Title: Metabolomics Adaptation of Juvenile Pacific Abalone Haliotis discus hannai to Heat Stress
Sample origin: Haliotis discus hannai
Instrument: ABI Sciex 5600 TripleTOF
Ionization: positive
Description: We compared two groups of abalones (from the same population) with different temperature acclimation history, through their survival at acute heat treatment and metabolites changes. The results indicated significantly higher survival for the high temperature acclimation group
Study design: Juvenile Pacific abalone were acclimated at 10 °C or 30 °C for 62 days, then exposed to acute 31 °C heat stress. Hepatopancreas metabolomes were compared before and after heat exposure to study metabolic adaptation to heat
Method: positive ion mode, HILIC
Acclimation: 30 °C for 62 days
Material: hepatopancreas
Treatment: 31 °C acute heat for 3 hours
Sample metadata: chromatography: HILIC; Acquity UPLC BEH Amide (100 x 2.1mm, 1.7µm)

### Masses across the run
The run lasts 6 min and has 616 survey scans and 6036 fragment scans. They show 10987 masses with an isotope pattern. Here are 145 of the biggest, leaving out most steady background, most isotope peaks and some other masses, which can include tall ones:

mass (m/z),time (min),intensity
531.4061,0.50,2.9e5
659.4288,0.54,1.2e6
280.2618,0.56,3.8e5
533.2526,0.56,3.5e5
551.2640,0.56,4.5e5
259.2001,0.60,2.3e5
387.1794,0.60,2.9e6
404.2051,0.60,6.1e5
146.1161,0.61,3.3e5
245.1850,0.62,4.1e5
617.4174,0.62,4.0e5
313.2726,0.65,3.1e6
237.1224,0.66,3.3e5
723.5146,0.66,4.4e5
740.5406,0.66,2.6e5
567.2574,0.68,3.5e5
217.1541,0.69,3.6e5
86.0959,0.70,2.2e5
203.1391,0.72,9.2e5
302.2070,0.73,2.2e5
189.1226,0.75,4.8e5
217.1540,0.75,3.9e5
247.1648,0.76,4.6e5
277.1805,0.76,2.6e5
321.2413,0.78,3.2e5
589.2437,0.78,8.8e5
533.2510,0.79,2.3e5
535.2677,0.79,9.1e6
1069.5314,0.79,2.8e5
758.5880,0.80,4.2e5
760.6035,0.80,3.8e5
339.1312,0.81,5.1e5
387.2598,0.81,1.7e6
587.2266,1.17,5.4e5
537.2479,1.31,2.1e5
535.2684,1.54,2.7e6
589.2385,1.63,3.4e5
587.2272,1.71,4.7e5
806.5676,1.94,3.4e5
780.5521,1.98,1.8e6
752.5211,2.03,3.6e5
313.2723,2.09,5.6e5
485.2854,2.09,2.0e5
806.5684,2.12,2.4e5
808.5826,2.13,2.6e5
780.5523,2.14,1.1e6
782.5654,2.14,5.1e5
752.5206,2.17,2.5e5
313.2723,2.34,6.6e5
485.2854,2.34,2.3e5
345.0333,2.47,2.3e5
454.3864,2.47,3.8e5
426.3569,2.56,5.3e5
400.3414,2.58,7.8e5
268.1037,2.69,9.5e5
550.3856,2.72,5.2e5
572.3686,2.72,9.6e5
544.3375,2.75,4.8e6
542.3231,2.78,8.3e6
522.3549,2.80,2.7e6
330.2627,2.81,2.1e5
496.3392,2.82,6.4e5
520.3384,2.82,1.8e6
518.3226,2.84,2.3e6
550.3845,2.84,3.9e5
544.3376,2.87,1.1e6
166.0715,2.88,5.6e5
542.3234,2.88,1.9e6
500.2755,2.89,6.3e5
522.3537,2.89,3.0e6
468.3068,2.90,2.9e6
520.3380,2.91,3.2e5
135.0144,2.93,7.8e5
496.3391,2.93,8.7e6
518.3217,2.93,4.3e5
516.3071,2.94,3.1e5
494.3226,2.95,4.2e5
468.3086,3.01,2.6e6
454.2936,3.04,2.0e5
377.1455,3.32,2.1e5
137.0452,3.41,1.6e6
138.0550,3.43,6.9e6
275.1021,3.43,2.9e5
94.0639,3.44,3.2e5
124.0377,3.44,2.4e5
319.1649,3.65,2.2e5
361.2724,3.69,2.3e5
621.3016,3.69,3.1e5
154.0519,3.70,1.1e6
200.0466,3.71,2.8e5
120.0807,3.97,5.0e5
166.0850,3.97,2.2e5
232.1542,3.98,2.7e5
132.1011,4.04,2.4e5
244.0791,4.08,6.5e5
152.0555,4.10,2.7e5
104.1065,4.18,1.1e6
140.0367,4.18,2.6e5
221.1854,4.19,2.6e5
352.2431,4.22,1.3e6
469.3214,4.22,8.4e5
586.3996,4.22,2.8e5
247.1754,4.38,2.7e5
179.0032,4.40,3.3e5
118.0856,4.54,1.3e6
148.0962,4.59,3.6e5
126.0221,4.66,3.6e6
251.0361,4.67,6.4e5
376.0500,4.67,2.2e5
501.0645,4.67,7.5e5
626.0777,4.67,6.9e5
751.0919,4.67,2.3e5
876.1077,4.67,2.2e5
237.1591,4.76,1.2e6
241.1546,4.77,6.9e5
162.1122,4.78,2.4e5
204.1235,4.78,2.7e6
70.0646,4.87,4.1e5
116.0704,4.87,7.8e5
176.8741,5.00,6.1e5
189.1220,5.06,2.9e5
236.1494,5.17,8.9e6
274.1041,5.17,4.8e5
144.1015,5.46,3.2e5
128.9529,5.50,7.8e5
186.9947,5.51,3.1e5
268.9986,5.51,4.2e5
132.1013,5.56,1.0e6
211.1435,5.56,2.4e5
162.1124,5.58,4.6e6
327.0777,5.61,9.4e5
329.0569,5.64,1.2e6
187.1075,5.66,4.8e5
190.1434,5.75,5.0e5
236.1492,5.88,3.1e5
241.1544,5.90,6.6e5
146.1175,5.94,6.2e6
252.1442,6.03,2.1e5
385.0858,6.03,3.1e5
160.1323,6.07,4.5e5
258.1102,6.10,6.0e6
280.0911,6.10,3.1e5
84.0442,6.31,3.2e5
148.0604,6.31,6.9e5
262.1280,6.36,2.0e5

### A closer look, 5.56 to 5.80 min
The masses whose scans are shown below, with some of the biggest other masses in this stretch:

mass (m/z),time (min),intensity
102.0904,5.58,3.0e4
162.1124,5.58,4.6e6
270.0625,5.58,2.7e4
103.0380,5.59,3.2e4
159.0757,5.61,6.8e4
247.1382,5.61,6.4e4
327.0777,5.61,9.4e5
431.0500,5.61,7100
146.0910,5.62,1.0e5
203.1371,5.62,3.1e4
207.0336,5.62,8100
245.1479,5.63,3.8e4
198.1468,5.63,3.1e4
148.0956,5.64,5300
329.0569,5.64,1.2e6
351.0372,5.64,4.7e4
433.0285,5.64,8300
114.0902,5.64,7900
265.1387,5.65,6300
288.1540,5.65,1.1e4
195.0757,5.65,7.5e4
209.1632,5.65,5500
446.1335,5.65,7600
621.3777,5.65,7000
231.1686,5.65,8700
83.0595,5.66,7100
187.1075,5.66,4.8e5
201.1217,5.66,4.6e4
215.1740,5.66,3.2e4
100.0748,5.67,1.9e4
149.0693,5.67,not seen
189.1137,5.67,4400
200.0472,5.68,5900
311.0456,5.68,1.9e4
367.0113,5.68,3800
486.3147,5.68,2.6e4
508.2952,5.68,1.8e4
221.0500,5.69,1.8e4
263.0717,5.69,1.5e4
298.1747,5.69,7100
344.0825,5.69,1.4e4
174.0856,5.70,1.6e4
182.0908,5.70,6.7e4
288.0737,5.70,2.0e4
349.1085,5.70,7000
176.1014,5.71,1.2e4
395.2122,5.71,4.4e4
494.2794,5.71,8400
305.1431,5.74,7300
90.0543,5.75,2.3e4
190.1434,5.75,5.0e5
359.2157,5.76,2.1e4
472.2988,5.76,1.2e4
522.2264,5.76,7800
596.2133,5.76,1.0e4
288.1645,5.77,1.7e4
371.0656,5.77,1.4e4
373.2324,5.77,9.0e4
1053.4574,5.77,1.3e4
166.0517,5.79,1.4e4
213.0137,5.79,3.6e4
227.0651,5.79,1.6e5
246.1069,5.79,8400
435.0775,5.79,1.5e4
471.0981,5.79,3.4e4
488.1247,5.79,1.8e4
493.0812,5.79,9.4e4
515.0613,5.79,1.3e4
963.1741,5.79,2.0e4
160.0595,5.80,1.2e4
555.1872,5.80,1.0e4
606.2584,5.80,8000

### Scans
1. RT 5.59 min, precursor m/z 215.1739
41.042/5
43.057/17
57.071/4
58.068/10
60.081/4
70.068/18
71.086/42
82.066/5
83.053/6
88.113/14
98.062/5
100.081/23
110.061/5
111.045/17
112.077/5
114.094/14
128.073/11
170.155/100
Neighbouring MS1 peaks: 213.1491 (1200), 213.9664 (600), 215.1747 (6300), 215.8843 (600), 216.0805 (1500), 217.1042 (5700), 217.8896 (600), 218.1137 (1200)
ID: Tentatively N'-pentylhexanediamide, CCCCCNC(=O)CCCCC(N)=O or a related isomer (C11H22N2O2, [M+H]+). Class: Fatty Acyls.
Possible structures for C11H22N2O2 [M+H]+ (probability):
- 43% N'-pentylhexanediamide, CCCCCNC(=O)CCCCC(N)=O
- 57% other
Fragment ions:
- 57.071 C4H9+
- 71.086 C5H11+
- 82.066 C5H8N+
- 88.113 C5H14N+
- 98.062 C5H8NO+
- 110.061 C6H8NO+
- 111.045 C6H7O2+
- 112.077 C6H10NO+
- 170.155 C10H20NO+

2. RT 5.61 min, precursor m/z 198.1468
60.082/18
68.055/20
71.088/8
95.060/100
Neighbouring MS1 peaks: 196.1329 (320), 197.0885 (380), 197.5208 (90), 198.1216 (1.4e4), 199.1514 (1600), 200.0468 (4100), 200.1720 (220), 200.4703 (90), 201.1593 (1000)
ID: Tentative composition C11H20NO2+. Another ion of the same compound would help confirm this. Much of the strong signal is not assigned to this ion.

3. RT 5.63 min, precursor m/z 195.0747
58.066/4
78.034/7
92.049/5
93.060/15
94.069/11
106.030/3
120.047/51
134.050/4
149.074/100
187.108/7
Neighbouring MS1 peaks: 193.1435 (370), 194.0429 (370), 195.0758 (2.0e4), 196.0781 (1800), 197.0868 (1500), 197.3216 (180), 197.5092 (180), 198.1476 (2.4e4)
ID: Ion C9H11N2O3+, likely [M+H]+ of C9H10N2O3; structure open. Class: Carboxylic acids and derivatives.
Possible structures for C9H10N2O3 [M+H]+ (probability):
- 7% 2-[(6-methylpyridine-3-carbonyl)amino]acetic acid, Cc1ccc(C(=O)NCC(=O)O)cn1 (in silico)
- 3% 2-[(2-methylpyridine-3-carbonyl)amino]acetic acid, Cc1ncccc1C(=O)NCC(=O)O (in silico)
- 90% other
Fragment ions:
- 58.066 C3H8N+
- 78.034 C5H4N+
- 92.049 C6H6N+
- 120.047 C7H6NO+
- 149.074 C8H9N2O+

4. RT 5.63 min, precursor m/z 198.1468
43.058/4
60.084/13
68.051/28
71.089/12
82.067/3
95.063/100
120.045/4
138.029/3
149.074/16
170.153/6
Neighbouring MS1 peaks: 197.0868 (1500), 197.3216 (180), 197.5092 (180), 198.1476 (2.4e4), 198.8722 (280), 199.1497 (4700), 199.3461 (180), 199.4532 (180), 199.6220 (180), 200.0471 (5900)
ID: Tentative composition C11H20NO2+. Another ion of the same compound would help confirm this. Much of the strong signal is not assigned to this ion.

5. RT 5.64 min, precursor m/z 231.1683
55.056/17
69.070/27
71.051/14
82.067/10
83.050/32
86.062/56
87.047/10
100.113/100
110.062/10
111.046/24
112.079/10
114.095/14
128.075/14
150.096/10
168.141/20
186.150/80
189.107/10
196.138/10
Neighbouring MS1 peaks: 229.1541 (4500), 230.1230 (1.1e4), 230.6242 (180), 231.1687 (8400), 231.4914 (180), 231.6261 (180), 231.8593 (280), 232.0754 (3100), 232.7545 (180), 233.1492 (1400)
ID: Losses from the precursor: CH3NO to 186.150. Ranked ion formulas (unconfirmed): C11H23N2O3+, score 0.31.

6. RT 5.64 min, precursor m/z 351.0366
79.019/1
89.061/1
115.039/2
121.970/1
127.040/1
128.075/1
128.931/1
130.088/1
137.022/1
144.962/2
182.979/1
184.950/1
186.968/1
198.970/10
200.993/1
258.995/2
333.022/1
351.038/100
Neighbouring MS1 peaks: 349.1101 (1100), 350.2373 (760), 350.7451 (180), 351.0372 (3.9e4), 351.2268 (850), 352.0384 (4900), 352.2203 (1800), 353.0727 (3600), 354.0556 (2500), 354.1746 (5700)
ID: Fragments with one fitting formula: 130.088 C6H12NO2+, 89.061 C4H9O2+, 79.019 C5H3O+.

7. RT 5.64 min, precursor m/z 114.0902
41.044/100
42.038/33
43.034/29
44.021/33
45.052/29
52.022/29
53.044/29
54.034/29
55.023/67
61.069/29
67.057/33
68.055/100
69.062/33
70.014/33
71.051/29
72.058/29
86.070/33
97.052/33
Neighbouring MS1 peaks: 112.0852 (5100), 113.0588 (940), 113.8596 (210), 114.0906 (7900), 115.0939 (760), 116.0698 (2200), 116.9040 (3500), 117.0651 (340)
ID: Tentative composition C6H12NO+. May be an in-source fragment. Much of the strong signal is not assigned to this ion.

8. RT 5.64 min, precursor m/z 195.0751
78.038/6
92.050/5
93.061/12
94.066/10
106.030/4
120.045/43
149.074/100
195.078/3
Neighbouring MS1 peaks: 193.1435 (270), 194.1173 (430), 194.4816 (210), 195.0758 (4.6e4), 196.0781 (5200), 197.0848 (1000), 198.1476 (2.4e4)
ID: Ion C9H11N2O3+, likely [M+H]+ of C9H10N2O3; structure open. Class: Carboxylic acids and derivatives.
Possible structures for C9H10N2O3 [M+H]+ (probability):
- 7% 2-[(6-methylpyridine-3-carbonyl)amino]acetic acid, Cc1ccc(C(=O)NCC(=O)O)cn1 (in silico)
- 3% 2-[(2-methylpyridine-3-carbonyl)amino]acetic acid, Cc1ncccc1C(=O)NCC(=O)O (in silico)
- 90% other
Fragment ions:
- 92.050 C6H6N+
- 94.066 C6H8N+
- 120.045 C7H6NO+
- 149.074 C8H9N2O+
- 195.078 C9H11N2O3+ precursor

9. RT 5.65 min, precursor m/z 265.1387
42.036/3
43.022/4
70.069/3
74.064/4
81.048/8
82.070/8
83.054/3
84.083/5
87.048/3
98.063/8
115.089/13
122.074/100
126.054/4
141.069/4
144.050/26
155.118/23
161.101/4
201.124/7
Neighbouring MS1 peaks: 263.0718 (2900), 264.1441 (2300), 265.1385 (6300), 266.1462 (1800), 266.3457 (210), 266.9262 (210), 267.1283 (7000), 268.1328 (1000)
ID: Tentative composition C10H21N2O6+. This spectrum alone may not be enough to confirm it.
Fragment ions:
- 84.083 C5H10N+
- 115.089 C5H11N2O+
- 155.118 C8H15N2O+
- 201.124 C9H17N2O3+

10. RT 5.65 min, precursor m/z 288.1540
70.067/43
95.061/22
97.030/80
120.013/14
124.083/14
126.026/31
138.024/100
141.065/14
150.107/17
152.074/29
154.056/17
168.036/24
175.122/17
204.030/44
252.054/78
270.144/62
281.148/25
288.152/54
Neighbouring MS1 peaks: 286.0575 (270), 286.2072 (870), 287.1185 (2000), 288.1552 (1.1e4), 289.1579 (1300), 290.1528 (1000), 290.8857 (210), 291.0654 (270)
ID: Fragments with one fitting formula: 70.067 C4H8N+.

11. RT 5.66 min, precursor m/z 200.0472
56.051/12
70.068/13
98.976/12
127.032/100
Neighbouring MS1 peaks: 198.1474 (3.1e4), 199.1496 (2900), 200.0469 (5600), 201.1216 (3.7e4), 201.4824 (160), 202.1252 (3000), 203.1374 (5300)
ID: Ion C7H10N3O2S+, likely [M+H]+ of C7H9N3O2S; structure open.
Possible structures for C7H9N3O2S [M+H]+ (probability):
- 29% Nc1nc2c(s1)CNC(C(=O)O)C2
- 71% other
Fragment ions:
- 56.051 C3H6N+
- 127.032 C5H7N2S+

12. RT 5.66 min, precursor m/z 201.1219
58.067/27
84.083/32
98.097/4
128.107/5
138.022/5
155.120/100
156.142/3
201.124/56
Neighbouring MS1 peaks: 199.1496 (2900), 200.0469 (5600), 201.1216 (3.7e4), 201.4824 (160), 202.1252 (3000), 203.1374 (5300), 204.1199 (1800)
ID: The ion is C9H17N2O3+. Class: Carboxylic acids and derivatives.
Fragment ions:
- 58.067 C3H8N+
- 84.083 C5H10N+
- 128.107 C7H14NO+
- 155.120 C8H15N2O+
- 201.124 C9H17N2O3+ precursor

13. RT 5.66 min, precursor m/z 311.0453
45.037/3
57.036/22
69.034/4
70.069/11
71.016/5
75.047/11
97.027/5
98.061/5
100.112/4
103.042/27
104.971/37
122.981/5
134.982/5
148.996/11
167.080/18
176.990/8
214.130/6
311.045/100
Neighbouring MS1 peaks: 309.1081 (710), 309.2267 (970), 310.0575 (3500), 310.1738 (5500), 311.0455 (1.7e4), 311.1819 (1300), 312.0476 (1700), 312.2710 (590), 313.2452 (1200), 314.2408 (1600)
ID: Losses from the precursor: C6H10O5 to 148.996. Fragments with one fitting formula: 100.112 C6H14N+.

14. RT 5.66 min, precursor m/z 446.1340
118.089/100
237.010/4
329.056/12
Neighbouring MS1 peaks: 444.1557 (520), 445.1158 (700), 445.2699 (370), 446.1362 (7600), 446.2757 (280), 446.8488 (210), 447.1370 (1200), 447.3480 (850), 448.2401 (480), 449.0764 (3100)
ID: Fragments with one fitting formula: 118.089 C5H12NO2+. Ranked ion formulas (unconfirmed): C24H20N3O6+, score 0.08.

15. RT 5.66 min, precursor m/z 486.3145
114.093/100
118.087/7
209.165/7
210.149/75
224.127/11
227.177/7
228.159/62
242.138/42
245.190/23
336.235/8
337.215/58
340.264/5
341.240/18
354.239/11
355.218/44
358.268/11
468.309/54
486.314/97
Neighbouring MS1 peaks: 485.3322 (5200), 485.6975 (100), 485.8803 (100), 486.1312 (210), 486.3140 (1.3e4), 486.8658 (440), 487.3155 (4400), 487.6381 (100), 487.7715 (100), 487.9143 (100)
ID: Losses from the precursor: H2O to 468.309. Fragments with one fitting formula: 118.087 C5H12NO2+.

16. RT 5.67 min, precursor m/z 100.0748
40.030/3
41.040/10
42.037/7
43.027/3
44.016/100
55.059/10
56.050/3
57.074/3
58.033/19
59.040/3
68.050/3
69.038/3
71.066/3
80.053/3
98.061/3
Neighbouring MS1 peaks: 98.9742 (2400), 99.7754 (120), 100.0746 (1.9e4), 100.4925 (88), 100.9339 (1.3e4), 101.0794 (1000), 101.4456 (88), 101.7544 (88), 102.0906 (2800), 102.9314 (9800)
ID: The ion is C5H10NO+. May be an in-source fragment. Much of the strong signal is not assigned to this ion.

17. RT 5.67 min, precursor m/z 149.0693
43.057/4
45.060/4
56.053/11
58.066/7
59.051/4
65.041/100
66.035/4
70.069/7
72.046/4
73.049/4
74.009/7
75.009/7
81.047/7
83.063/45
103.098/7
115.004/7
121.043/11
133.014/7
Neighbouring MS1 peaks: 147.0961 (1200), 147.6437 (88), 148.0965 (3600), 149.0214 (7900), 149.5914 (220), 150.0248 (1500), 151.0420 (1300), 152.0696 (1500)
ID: Tentative composition C8H9N2O+. May be an in-source fragment. Much of the strong signal is not assigned to this ion.

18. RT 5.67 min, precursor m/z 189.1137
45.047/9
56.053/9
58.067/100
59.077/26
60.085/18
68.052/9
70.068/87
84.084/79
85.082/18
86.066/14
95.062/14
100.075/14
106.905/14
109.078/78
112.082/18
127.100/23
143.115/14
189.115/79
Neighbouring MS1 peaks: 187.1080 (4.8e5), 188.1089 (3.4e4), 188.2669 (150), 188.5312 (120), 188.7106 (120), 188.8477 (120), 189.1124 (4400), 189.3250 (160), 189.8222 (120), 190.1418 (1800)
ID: Tentative composition C8H15N2O3+. What was isolated is the M+2 isotope of that ion.

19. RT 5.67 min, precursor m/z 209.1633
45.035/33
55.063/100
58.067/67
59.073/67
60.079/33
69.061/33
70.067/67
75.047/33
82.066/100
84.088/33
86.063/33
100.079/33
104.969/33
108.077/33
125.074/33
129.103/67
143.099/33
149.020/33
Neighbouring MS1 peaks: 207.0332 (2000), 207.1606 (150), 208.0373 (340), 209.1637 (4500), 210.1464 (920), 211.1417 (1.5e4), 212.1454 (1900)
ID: Tentative composition C12H21N2O+. Another ion of the same compound would help confirm this. Much of the strong signal is not assigned to this ion.

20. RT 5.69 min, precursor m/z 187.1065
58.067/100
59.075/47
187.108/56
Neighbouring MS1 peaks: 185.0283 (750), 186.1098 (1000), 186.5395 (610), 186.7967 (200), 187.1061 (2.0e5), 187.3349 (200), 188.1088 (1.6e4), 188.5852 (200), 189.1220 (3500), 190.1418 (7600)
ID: Ion C8H15N2O3+, likely [M]+ of C8H15N2O3; structure open. Class: Carboxylic acids and derivatives.
Possible structures for C8H15N2O3 [M]+ (probability):
- 16% C[N+](C)(C)N1C(=O)CCC1C(=O)O (in silico)
- 3% C[N+](C)(C)C1CC(C(=O)O)NC1=O (in silico)
- 81% other
Fragment ions:
- 58.067 C3H8N+
- 187.108 C8H15N2O3+ precursor

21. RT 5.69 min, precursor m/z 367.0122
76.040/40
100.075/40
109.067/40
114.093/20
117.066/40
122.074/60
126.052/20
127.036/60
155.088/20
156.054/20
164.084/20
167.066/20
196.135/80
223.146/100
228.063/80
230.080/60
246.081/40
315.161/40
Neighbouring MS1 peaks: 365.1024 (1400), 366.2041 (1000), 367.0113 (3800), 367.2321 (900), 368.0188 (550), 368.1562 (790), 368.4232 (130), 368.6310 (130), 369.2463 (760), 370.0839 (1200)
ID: Fragments with one fitting formula: 109.067 C7H9O+, 76.040 C2H6NO2+.

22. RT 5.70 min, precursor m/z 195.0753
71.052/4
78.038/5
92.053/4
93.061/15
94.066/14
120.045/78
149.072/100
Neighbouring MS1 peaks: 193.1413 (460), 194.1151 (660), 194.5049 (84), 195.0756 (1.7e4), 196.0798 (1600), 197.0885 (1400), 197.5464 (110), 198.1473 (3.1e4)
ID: Ion C9H11N2O3+, likely [M+H]+ of C9H10N2O3; structure open. Class: Carboxylic acids and derivatives.
Possible structures for C9H10N2O3 [M+H]+ (probability):
- 7% 2-[(6-methylpyridine-3-carbonyl)amino]acetic acid, Cc1ccc(C(=O)NCC(=O)O)cn1 (in silico)
- 3% 2-[(2-methylpyridine-3-carbonyl)amino]acetic acid, Cc1ncccc1C(=O)NCC(=O)O (in silico)
- 90% other
Fragment ions:
- 94.066 C6H8N+
- 120.045 C7H6NO+
- 149.072 C8H9N2O+

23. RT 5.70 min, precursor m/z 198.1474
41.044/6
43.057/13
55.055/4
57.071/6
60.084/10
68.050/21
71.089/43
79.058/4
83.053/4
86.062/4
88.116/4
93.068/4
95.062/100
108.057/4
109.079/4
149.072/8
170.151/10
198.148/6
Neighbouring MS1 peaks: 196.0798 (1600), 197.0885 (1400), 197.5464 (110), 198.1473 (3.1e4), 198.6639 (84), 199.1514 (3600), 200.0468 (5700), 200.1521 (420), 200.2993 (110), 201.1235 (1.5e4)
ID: The ion is C11H20NO2+. Another ion of the same compound would help confirm this. Much of the strong signal is not assigned to this ion.

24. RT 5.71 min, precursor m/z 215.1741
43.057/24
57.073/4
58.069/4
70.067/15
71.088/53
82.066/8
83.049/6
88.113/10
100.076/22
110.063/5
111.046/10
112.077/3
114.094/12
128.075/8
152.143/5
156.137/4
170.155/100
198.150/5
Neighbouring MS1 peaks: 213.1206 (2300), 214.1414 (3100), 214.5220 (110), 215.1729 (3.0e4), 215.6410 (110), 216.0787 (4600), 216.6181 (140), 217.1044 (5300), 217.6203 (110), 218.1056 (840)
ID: Tentatively N'-pentylhexanediamide, CCCCCNC(=O)CCCCC(N)=O or a related isomer (C11H22N2O2, [M+H]+). Class: Fatty Acyls.
Possible structures for C11H22N2O2 [M+H]+ (probability):
- 44% N'-pentylhexanediamide, CCCCCNC(=O)CCCCC(N)=O
- 56% other
Fragment ions:
- 70.067 C4H8N+
- 82.066 C5H8N+
- 83.049 C5H7O+
- 88.113 C5H14N+
- 100.076 C5H10NO+
- 111.046 C6H7O2+
- 152.143 C10H18N+
- 170.155 C10H20NO+
- 198.150 C11H20NO2+

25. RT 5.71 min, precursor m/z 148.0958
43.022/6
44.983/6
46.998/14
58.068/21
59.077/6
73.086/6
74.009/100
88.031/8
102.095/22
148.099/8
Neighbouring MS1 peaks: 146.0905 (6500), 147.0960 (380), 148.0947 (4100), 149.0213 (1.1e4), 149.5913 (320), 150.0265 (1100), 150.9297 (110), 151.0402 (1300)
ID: Tentative composition C6H14NO3+. Much of the strong signal is not assigned to this ion.

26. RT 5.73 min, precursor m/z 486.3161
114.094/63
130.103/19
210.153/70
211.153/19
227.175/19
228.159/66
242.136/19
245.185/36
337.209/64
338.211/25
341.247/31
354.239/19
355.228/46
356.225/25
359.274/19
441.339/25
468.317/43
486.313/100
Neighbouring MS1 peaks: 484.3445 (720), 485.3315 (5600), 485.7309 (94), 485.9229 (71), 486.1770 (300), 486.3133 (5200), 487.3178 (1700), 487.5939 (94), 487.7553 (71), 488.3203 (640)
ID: Unknown.

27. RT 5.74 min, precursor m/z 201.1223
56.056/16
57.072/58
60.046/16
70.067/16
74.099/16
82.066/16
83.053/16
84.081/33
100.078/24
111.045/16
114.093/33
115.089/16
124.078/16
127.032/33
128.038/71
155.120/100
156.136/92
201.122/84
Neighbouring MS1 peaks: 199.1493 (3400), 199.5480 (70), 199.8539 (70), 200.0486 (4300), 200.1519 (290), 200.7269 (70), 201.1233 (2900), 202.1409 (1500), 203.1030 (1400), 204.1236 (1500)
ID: Losses from the precursor: CH2O2 to 155.120. Fragments with one fitting formula: 84.081 C5H10N+.

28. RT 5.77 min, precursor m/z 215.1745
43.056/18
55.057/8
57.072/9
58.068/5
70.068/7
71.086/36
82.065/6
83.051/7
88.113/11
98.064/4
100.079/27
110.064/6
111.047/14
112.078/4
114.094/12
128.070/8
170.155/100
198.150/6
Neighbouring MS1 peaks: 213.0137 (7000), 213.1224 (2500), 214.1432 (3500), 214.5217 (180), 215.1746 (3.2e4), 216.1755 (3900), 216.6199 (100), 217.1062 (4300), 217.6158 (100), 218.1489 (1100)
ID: Tentatively N'-pentylhexanediamide, CCCCCNC(=O)CCCCC(N)=O or a related isomer (C11H22N2O2, [M+H]+). Class: Fatty Acyls.
Possible structures for C11H22N2O2 [M+H]+ (probability):
- 44% N'-pentylhexanediamide, CCCCCNC(=O)CCCCC(N)=O
- 56% other
Fragment ions:
- 71.086 C5H11+
- 82.065 C5H8N+
- 83.051 C5H7O+
- 88.113 C5H14N+
- 128.070 C6H10NO2+
- 170.155 C10H20NO+
- 198.150 C11H20NO2+

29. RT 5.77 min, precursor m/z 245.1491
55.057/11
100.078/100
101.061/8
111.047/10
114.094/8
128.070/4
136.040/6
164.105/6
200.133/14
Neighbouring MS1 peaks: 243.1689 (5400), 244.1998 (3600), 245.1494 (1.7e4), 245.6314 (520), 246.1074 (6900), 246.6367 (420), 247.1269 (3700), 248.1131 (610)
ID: Tentative composition C11H21N2O4+. May be an in-source fragment.
Fragment ions:
- 100.078 C5H10NO+
- 101.061 C5H9O2+

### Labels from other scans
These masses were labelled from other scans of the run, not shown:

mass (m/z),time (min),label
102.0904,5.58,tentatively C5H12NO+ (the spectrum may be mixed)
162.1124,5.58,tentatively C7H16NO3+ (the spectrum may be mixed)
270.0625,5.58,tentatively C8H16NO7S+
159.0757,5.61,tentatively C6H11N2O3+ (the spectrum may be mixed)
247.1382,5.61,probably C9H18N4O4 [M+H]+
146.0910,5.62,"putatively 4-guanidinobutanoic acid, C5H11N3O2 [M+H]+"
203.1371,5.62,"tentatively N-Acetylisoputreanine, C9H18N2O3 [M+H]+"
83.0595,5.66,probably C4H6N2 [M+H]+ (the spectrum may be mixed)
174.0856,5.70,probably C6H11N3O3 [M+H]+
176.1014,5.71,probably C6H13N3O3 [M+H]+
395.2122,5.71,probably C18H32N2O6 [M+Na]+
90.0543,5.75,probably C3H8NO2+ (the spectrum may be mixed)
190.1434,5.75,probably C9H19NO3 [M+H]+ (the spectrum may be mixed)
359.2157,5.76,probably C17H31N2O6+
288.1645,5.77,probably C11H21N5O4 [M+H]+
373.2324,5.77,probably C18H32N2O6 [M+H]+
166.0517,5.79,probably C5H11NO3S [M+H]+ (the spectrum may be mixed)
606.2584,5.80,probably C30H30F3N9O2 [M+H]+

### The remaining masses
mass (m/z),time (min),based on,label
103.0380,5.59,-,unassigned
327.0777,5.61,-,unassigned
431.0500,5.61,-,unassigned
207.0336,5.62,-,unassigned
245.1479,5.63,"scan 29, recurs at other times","tentatively C11H21N2O4+ (perhaps background, or a peak's tail)"
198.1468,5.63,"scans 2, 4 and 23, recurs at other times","tentatively C11H20NO2+ (the spectrum may be mixed) (perhaps background, or a peak's tail)"
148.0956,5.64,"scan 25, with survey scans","probably an isotope peak of 146.0910, and not the ion that its scan alone suggests"
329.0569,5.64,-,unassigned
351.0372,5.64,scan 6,unassigned
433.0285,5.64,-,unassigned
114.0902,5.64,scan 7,tentatively C6H12NO+ (the spectrum may be mixed)
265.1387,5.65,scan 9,tentatively C10H21N2O6+
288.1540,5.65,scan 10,unassigned
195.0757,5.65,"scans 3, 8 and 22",probably C9H10N2O3 [M+H]+
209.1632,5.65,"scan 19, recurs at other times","tentatively C12H21N2O+ (the spectrum may be mixed) (perhaps background, or a peak's tail)"
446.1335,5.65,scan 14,unassigned
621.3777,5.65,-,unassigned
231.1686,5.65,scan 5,unassigned
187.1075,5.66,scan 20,probably C8H15N2O3 [M]+
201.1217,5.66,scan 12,C9H17N2O3+
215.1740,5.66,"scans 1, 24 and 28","tentatively N'-pentylhexanediamide or an isomer, C11H22N2O2 [M+H]+"
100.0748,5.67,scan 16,probably C5H10NO+ (the spectrum may be mixed)
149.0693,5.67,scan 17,"tentatively C8H9N2O+ (the spectrum may be mixed) (not in the survey scan, so doubtful)"
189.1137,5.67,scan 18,perhaps an isotope peak of C8H15N2O3+
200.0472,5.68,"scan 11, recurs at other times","probably C7H9N3O2S [M+H]+ (perhaps background, or a peak's tail)"
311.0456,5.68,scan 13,unassigned
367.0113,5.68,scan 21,unassigned
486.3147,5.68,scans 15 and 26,unassigned
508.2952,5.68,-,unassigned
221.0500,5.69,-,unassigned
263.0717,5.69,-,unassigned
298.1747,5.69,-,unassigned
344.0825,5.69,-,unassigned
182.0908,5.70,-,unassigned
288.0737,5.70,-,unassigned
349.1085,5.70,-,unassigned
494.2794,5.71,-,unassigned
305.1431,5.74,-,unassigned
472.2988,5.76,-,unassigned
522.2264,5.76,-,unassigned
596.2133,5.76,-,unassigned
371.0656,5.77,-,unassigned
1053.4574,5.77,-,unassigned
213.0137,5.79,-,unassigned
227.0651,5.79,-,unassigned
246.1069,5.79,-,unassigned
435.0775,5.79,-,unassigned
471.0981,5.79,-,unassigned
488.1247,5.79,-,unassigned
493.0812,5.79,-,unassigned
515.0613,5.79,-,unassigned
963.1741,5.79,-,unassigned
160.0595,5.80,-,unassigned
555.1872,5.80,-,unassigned